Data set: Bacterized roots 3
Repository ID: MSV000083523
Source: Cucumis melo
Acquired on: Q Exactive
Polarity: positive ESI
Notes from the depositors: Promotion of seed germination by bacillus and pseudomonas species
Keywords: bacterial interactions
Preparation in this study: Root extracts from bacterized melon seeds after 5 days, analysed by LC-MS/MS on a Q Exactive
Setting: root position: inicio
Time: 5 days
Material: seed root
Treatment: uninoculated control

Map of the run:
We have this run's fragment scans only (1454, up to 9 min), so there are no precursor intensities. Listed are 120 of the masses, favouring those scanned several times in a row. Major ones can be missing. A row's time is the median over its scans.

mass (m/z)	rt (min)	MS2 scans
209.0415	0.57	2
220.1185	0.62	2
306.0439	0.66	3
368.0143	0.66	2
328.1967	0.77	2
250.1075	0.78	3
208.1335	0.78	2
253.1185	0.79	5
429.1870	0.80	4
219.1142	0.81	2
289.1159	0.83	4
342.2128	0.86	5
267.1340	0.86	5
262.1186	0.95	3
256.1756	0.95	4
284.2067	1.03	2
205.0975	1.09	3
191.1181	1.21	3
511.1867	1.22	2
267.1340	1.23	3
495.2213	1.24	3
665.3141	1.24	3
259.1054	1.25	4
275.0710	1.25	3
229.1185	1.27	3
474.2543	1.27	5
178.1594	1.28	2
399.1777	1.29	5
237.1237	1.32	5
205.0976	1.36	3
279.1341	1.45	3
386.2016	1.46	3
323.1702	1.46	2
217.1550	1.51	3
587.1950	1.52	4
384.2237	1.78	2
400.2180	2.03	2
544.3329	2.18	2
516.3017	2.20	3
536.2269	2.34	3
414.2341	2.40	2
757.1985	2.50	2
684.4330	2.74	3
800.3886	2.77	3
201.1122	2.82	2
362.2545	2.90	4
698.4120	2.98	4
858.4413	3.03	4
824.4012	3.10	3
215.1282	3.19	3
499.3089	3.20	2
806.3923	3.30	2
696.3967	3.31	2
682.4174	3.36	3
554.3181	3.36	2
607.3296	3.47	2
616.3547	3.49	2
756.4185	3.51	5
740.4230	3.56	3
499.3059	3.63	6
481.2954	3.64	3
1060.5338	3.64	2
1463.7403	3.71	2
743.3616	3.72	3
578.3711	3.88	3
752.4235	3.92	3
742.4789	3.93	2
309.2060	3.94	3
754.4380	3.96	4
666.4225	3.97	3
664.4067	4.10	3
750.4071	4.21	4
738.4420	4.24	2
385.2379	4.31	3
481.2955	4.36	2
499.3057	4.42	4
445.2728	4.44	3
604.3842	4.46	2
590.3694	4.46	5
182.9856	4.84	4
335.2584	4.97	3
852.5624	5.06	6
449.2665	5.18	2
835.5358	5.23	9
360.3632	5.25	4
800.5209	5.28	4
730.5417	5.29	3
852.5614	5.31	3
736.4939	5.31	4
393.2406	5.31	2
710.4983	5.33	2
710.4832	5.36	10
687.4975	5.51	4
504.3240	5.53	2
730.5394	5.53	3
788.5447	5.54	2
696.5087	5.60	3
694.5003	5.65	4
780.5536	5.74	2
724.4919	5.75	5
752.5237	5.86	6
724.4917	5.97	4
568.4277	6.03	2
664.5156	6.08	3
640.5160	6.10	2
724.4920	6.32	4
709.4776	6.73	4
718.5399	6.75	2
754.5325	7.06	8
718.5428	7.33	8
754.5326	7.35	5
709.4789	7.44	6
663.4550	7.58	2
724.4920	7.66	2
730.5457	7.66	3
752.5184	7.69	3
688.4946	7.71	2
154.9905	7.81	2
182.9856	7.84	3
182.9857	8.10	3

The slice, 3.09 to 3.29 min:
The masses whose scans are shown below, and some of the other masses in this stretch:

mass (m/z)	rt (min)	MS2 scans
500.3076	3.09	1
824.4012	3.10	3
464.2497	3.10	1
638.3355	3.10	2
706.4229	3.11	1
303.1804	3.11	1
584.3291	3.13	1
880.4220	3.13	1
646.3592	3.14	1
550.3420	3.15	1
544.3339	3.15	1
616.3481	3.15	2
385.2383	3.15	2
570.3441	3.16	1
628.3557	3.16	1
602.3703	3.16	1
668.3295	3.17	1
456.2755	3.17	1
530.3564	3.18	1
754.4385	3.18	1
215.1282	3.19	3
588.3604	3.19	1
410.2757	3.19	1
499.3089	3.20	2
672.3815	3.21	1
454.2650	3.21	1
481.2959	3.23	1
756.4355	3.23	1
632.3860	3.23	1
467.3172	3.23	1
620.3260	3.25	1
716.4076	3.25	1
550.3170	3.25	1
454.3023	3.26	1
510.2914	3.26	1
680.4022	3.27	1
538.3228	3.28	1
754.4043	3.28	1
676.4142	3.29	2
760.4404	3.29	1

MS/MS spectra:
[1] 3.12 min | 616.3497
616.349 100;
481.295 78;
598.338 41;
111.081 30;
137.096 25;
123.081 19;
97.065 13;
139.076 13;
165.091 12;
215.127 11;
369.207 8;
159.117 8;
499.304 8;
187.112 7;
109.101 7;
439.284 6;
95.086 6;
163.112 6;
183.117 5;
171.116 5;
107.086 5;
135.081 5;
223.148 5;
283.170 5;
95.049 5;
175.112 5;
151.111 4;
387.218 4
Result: Precursor loses H2O to 598.338. Tentative formulas, best first: C34H50NO9+ 0.86. If C34H50NO9+: assigned product ions: 598.338 C34H48NO8+, 499.304 C30H43O6+, 481.295 C30H41O5+, 439.284 C28H39O4+, 387.218 C23H31O5+, 369.207 C23H29O4+, 283.170 C19H23O2+, 223.148 C17H19+, 215.127 C11H19O4+, 187.112 C13H15O+, 183.117 C14H15+, 175.112 C12H15O+, 171.116 C13H15+, 165.091 C10H13O2+, 163.112 C11H15O+, 159.117 C12H15+, 151.111 C10H15O+, 139.076 C8H11O2+, 137.096 C9H13O+, 135.081 C9H11O+, 123.081 C8H11O+, 111.081 C7H11O+, 109.101 C8H13+, 107.086 C8H11+, 97.065 C6H9O+, 95.086 C7H11+, 95.049 C6H7O+.

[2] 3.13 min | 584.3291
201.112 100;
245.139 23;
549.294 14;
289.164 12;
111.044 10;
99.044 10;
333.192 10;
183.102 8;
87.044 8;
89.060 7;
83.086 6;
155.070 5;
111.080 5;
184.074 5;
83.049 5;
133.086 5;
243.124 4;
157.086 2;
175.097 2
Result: Fragments with one fitting formula: 155.070 C8H11O3+, 111.080 C7H11O+, 111.044 C6H7O2+, 99.044 C5H7O2+, 89.060 C4H9O2+, 87.044 C4H7O2+, 83.086 C6H11+.

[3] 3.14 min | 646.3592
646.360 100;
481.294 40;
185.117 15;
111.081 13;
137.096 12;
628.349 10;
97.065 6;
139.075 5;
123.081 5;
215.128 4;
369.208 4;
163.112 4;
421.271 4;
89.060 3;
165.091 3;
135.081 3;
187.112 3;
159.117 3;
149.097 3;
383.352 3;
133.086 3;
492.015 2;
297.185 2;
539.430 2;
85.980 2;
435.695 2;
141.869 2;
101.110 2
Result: Best ion formula, uncertain: C35H52NO10+.
Fragment ions:
  97.065: C6H9O+
  111.081: C7H11O+
  123.081: C8H11O+
  135.081: C9H11O+
  137.096: C9H13O+
  139.075: C8H11O2+
  159.117: C12H15+
  163.112: C11H15O+
  165.091: C10H13O2+
  185.117: C10H17O3+
  187.112: C13H15O+
  215.128: C11H19O4+
  297.185: C20H25O2+
  369.208: C23H29O4+
  481.294: C30H41O5+
  628.349: C35H50NO9+ (H2O lost)
  646.360: C35H52NO10+ precursor

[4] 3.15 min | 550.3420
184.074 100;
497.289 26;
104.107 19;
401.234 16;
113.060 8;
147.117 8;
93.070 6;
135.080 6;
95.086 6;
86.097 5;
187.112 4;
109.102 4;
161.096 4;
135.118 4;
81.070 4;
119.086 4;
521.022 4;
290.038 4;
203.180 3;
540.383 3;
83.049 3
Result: Tentative formulas, best first: C27H52NO8S+ 0.63. If C27H52NO8S+: fragments: 401.234 C21H37O5S+, 187.112 C13H15O+, 147.117 C11H15+, 135.080 C9H11O+, 113.060 C6H9O2+, 104.107 C5H14NO+, 95.086 C7H11+, 93.070 C7H9+, 86.097 C5H12N+.

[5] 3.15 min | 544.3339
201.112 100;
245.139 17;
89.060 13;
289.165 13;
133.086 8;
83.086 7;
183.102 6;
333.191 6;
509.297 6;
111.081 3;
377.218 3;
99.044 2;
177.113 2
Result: [M+NH4]+ of C24H46O12; best candidate, uncertain: O=C(CCCCCCC(=O)OCCOCCOCCOCCO)OCCOCCOCCOCCO. Class: Fatty Acyls.
Candidates for C24H46O12 [M+NH4]+, with the chance of each:
  O=C(CCCCCCC(=O)OCCOCCOCCOCCO)OCCOCCOCCOCCO 62%
  other 38%
Fragment ions:
  83.086: C6H11+
  89.060: C4H9O2+
  133.086: C6H13O3+
  183.102: C10H15O3+
  201.112: C10H17O4+
  245.139: C12H21O5+
  289.165: C14H25O6+
  509.297: C24H45O11+ (H2O + NH3 lost)

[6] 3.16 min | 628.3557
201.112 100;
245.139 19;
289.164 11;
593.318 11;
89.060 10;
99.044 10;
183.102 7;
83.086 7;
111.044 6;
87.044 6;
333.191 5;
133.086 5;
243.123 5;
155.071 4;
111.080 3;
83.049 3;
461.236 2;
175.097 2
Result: Precursor loses H2O + NH3 to 593.318. Tentative formulas, best first: C28H54NO14+ 0.53. The first would be C28H50O14 as [M+NH4]+. If C28H54NO14+: assigned product ions: 593.318 C28H49O13+, 333.191 C16H29O7+, 289.164 C14H25O6+, 245.139 C12H21O5+, 243.123 C12H19O5+, 201.112 C10H17O4+, 183.102 C10H15O3+, 155.071 C8H11O3+, 133.086 C6H13O3+, 111.044 C6H7O2+, 99.044 C5H7O2+, 89.060 C4H9O2+, 87.044 C4H7O2+, 83.086 C6H11+.

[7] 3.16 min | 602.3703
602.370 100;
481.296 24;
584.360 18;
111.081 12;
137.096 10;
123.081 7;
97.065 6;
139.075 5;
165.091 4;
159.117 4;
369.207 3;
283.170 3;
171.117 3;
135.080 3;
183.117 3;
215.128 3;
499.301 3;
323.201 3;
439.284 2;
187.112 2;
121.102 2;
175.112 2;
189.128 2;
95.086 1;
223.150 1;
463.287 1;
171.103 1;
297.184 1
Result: Composition C34H52NO8+; not identified further.
Fragment ions:
  95.086: C7H11+
  97.065: C6H9O+
  111.081: C7H11O+
  121.102: C9H13+
  123.081: C8H11O+
  135.080: C9H11O+
  137.096: C9H13O+
  139.075: C8H11O2+
  159.117: C12H15+
  165.091: C10H13O2+
  171.103: C9H15O3+
  171.117: C13H15+
  175.112: C12H15O+
  183.117: C14H15+
  187.112: C13H15O+
  189.128: C13H17O+
  215.128: C11H19O4+
  283.170: C19H23O2+
  323.201: C22H27O2+
  369.207: C23H29O4+
  439.284: C28H39O4+
  481.296: C30H41O5+
  584.360: C34H50NO7+ (H2O lost)
  602.370: C34H52NO8+ precursor

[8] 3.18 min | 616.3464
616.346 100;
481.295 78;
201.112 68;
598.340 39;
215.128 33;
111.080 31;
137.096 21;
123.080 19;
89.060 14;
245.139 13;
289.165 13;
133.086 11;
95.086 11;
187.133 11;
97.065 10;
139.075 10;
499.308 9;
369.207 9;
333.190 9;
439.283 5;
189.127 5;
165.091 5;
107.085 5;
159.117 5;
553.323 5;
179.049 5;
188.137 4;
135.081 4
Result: Fragments with one fitting formula: 159.117 C12H15+, 137.096 C9H13O+, 135.081 C9H11O+, 133.086 C6H13O3+, 123.080 C8H11O+, 111.080 C7H11O+, 107.085 C8H11+, 97.065 C6H9O+, 95.086 C7H11+, 89.060 C4H9O2+. Possible markers: 89.060 (polyethylene glycol unit).

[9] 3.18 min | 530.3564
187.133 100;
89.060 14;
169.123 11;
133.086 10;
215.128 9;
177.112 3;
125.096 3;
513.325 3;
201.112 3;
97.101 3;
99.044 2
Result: Ion C24H52NO11+, likely [M+NH4]+ of C24H48O11; structure open.
Candidates for C24H48O11 [M+NH4]+, with the chance of each:
  O=C(CCCCCCCO)OCCOCCOCCOCCOCCOCCOCCOCCO (in silico) 20%
  other 80%
Fragment ions:
  89.060: C4H9O2+
  133.086: C6H13O3+
  169.123: C10H17O2+
  187.133: C10H19O3+
  215.128: C11H19O4+

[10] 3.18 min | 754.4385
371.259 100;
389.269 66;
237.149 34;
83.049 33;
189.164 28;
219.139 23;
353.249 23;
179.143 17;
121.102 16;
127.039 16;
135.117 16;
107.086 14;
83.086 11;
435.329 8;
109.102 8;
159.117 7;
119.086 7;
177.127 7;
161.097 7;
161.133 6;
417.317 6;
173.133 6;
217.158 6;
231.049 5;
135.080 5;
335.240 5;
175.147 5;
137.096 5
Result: Best ion formula, uncertain: C39H64NO13+.
Fragment ions:
  83.049: C5H7O+
  83.086: C6H11+
  107.086: C8H11+
  109.102: C8H13+
  119.086: C9H11+
  121.102: C9H13+
  127.039: C6H7O3+
  135.080: C9H11O+
  135.117: C10H15+
  137.096: C9H13O+
  159.117: C12H15+
  161.097: C11H13O+
  161.133: C12H17+
  173.133: C13H17+
  177.127: C12H17O+
  179.143: C12H19O+
  189.164: C14H21+
  217.158: C15H21O+
  219.139: C14H19O2+
  237.149: C14H21O3+
  353.249: C24H33O2+
  371.259: C24H35O3+
  389.269: C24H37O4+

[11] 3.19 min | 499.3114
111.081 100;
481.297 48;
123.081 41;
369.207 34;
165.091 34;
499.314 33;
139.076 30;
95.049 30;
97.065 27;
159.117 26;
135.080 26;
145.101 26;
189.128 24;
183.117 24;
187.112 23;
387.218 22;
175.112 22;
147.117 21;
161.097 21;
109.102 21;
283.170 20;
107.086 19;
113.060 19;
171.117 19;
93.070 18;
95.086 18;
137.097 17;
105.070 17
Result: Fragments with one fitting formula: 171.117 C13H15+, 165.091 C10H13O2+, 159.117 C12H15+, 147.117 C11H15+, 145.101 C11H13+, 137.097 C9H13O+, 135.080 C9H11O+, 123.081 C8H11O+, 113.060 C6H9O2+, 111.081 C7H11O+, 109.102 C8H13+, 107.086 C8H11+, 105.070 C8H9+, 97.065 C6H9O+, 95.086 C7H11+, 95.049 C6H7O+, 93.070 C7H9+. Tentative formulas, best first: C27H47O6S+ 0.09.

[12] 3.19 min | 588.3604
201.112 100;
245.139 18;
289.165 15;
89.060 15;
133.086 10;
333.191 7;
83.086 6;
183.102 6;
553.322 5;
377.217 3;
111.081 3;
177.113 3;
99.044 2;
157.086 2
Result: Ion C26H54NO13+, likely [M+NH4]+ of C26H50O13; structure open. Class: Fatty Acyls.
Candidates for C26H50O13 [M+NH4]+, with the chance of each:
  O=C(CCCCCCC(=O)OCCOCCOCCOCCOCCO)OCCOCCOCCOCCO (in silico) 19%
  other 81%
Fragment ions:
  83.086: C6H11+
  89.060: C4H9O2+
  133.086: C6H13O3+
  183.102: C10H15O3+
  201.112: C10H17O4+
  245.139: C12H21O5+
  289.165: C14H25O6+
  553.322: C26H49O12+ (H2O + NH3 lost)

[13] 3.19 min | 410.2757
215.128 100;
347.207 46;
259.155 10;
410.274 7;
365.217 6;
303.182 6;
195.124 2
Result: Ion C19H40NO8+, likely [M+NH4]+ of C19H36O8; structure open.
Fragment ions:
  215.128: C11H19O4+
  347.207: C17H31O7+
  365.217: C17H33O8+ (C2H7N lost)
  410.274: C19H40NO8+ precursor

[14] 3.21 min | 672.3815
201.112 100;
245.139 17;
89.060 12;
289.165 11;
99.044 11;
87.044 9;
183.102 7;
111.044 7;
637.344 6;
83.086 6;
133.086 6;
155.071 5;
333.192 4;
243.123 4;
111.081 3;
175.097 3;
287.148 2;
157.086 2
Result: Tentative formulas, best first: C30H58NO15+ 0.83. The first would be C30H54O15 as [M+NH4]+. If C30H58NO15+: peaks explained: 637.344 C30H53O14+, 289.165 C14H25O6+, 245.139 C12H21O5+, 201.112 C10H17O4+, 183.102 C10H15O3+, 155.071 C8H11O3+, 133.086 C6H13O3+, 111.044 C6H7O2+, 99.044 C5H7O2+, 89.060 C4H9O2+, 87.044 C4H7O2+, 83.086 C6H11+.

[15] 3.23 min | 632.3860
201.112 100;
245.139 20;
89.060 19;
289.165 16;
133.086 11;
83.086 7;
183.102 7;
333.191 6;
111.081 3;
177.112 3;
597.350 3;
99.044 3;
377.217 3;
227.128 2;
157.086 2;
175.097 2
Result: Ion C28H58NO14+, likely [M+NH4]+ of C28H54O14; structure open.
Candidates for C28H54O14 [M+NH4]+, with the chance of each:
  O=C(CCCCCCC(=O)OCCOCCOCCOCCOCCO)OCCOCCOCCOCCOCCO (in silico) 13%
  O=C(O)CCCCCCC(=O)OCCOCCOCCOCCOCCOCCOCCOCCOCCOCCO (in silico) 6%
  other 81%
Fragment ions:
  83.086: C6H11+
  89.060: C4H9O2+
  133.086: C6H13O3+
  183.102: C10H15O3+
  201.112: C10H17O4+
  245.139: C12H21O5+
  289.165: C14H25O6+
  333.191: C16H29O7+

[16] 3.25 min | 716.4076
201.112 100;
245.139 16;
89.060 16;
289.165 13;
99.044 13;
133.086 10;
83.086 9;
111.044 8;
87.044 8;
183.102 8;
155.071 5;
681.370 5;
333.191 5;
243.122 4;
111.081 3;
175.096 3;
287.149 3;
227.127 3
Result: Tentative formulas, best first: C32H62NO16+ 0.83. The first would be C32H58O16 as [M+NH4]+. If C32H62NO16+: fragment formulas: 681.370 C32H57O15+, 333.191 C16H29O7+, 289.165 C14H25O6+, 245.139 C12H21O5+, 243.122 C12H19O5+, 201.112 C10H17O4+, 183.102 C10H15O3+, 155.071 C8H11O3+, 133.086 C6H13O3+, 111.044 C6H7O2+, 99.044 C5H7O2+, 89.060 C4H9O2+, 87.044 C4H7O2+, 83.086 C6H11+.

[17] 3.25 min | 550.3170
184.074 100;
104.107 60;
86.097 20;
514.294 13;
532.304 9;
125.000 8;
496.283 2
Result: Composition C26H49NO9P+; not identified further. Class: Glycerophospholipids.
Fragment ions:
  86.097: C5H12N+
  104.107: C5H14NO+
  125.000: C2H6O4P+
  184.074: C5H15NO4P+
  514.294: C26H45NO7P+ (2 H2O lost)
  532.304: C26H47NO8P+ (H2O lost)

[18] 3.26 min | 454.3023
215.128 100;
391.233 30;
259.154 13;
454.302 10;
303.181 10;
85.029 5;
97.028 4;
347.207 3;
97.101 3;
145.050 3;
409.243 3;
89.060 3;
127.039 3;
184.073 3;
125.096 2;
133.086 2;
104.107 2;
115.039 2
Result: Ion C21H44NO9+, likely [M+NH4]+ of C21H40O9; structure open.
Fragment ions:
  85.029: C4H5O2+
  215.128: C11H19O4+
  391.233: C19H35O8+
  454.302: C21H44NO9+ precursor

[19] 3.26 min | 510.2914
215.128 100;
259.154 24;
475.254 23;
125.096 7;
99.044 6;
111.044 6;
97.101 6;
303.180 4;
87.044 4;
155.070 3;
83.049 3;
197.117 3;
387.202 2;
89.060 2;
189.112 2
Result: Best ion formula, uncertain: C23H44NO11+. This ion alone may not settle the call.
Fragment ions:
  97.101: C7H13+
  99.044: C5H7O2+
  111.044: C6H7O2+
  125.096: C8H13O+
  215.128: C11H19O4+
  259.154: C13H23O5+
  303.180: C15H27O6+
  475.254: C23H39O10+ (H2O + NH3 lost)

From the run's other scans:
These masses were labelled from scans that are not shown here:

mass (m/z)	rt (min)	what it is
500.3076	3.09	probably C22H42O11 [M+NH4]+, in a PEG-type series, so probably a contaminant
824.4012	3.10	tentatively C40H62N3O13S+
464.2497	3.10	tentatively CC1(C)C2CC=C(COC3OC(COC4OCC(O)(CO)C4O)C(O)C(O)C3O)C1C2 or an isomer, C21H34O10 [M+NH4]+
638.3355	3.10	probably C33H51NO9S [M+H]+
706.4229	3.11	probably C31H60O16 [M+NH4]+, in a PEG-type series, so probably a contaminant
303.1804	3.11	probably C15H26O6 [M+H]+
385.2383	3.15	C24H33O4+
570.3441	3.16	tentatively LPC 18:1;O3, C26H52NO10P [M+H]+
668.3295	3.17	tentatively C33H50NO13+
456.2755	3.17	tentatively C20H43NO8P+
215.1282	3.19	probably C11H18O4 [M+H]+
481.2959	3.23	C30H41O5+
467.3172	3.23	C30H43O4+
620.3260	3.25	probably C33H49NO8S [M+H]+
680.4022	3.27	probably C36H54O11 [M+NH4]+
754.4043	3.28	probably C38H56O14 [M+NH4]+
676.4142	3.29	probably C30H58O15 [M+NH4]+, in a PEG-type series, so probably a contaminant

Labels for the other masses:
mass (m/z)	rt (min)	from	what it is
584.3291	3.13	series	probably an ethoxylated polymer, one of a series with steps of C2H4O
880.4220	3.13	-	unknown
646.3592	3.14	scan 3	tentatively C35H52NO10+
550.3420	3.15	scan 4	unknown
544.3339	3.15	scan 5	tentatively O=C(CCCCCCC(=O)OCCOCCOCCOCCO)OCCOCCOCCOCCO, C24H46O12 [M+NH4]+, usually a lab contaminant
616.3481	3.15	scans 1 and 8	unknown
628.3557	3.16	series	probably an ethoxylated polymer, one of a series with steps of C2H4O
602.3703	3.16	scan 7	C34H52NO8+
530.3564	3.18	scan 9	probably C24H48O11 [M+NH4]+
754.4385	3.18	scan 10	tentatively C39H64NO13+
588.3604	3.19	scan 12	probably C26H50O13 [M+NH4]+, in a PEG-type series, so probably a contaminant
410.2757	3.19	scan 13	probably C19H36O8 [M+NH4]+
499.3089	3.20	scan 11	unknown
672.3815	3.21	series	probably an ethoxylated polymer, one of a series with steps of C2H4O
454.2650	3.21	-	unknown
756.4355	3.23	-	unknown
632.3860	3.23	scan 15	probably C28H54O14 [M+NH4]+, in a PEG-type series, so probably a contaminant
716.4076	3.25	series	probably an ethoxylated polymer, one of a series with steps of C2H4O
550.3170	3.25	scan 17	C26H49NO9P+
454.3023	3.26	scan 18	probably C21H40O9 [M+NH4]+
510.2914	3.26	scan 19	tentatively C23H44NO11+, in a PEG-type series, so probably a contaminant
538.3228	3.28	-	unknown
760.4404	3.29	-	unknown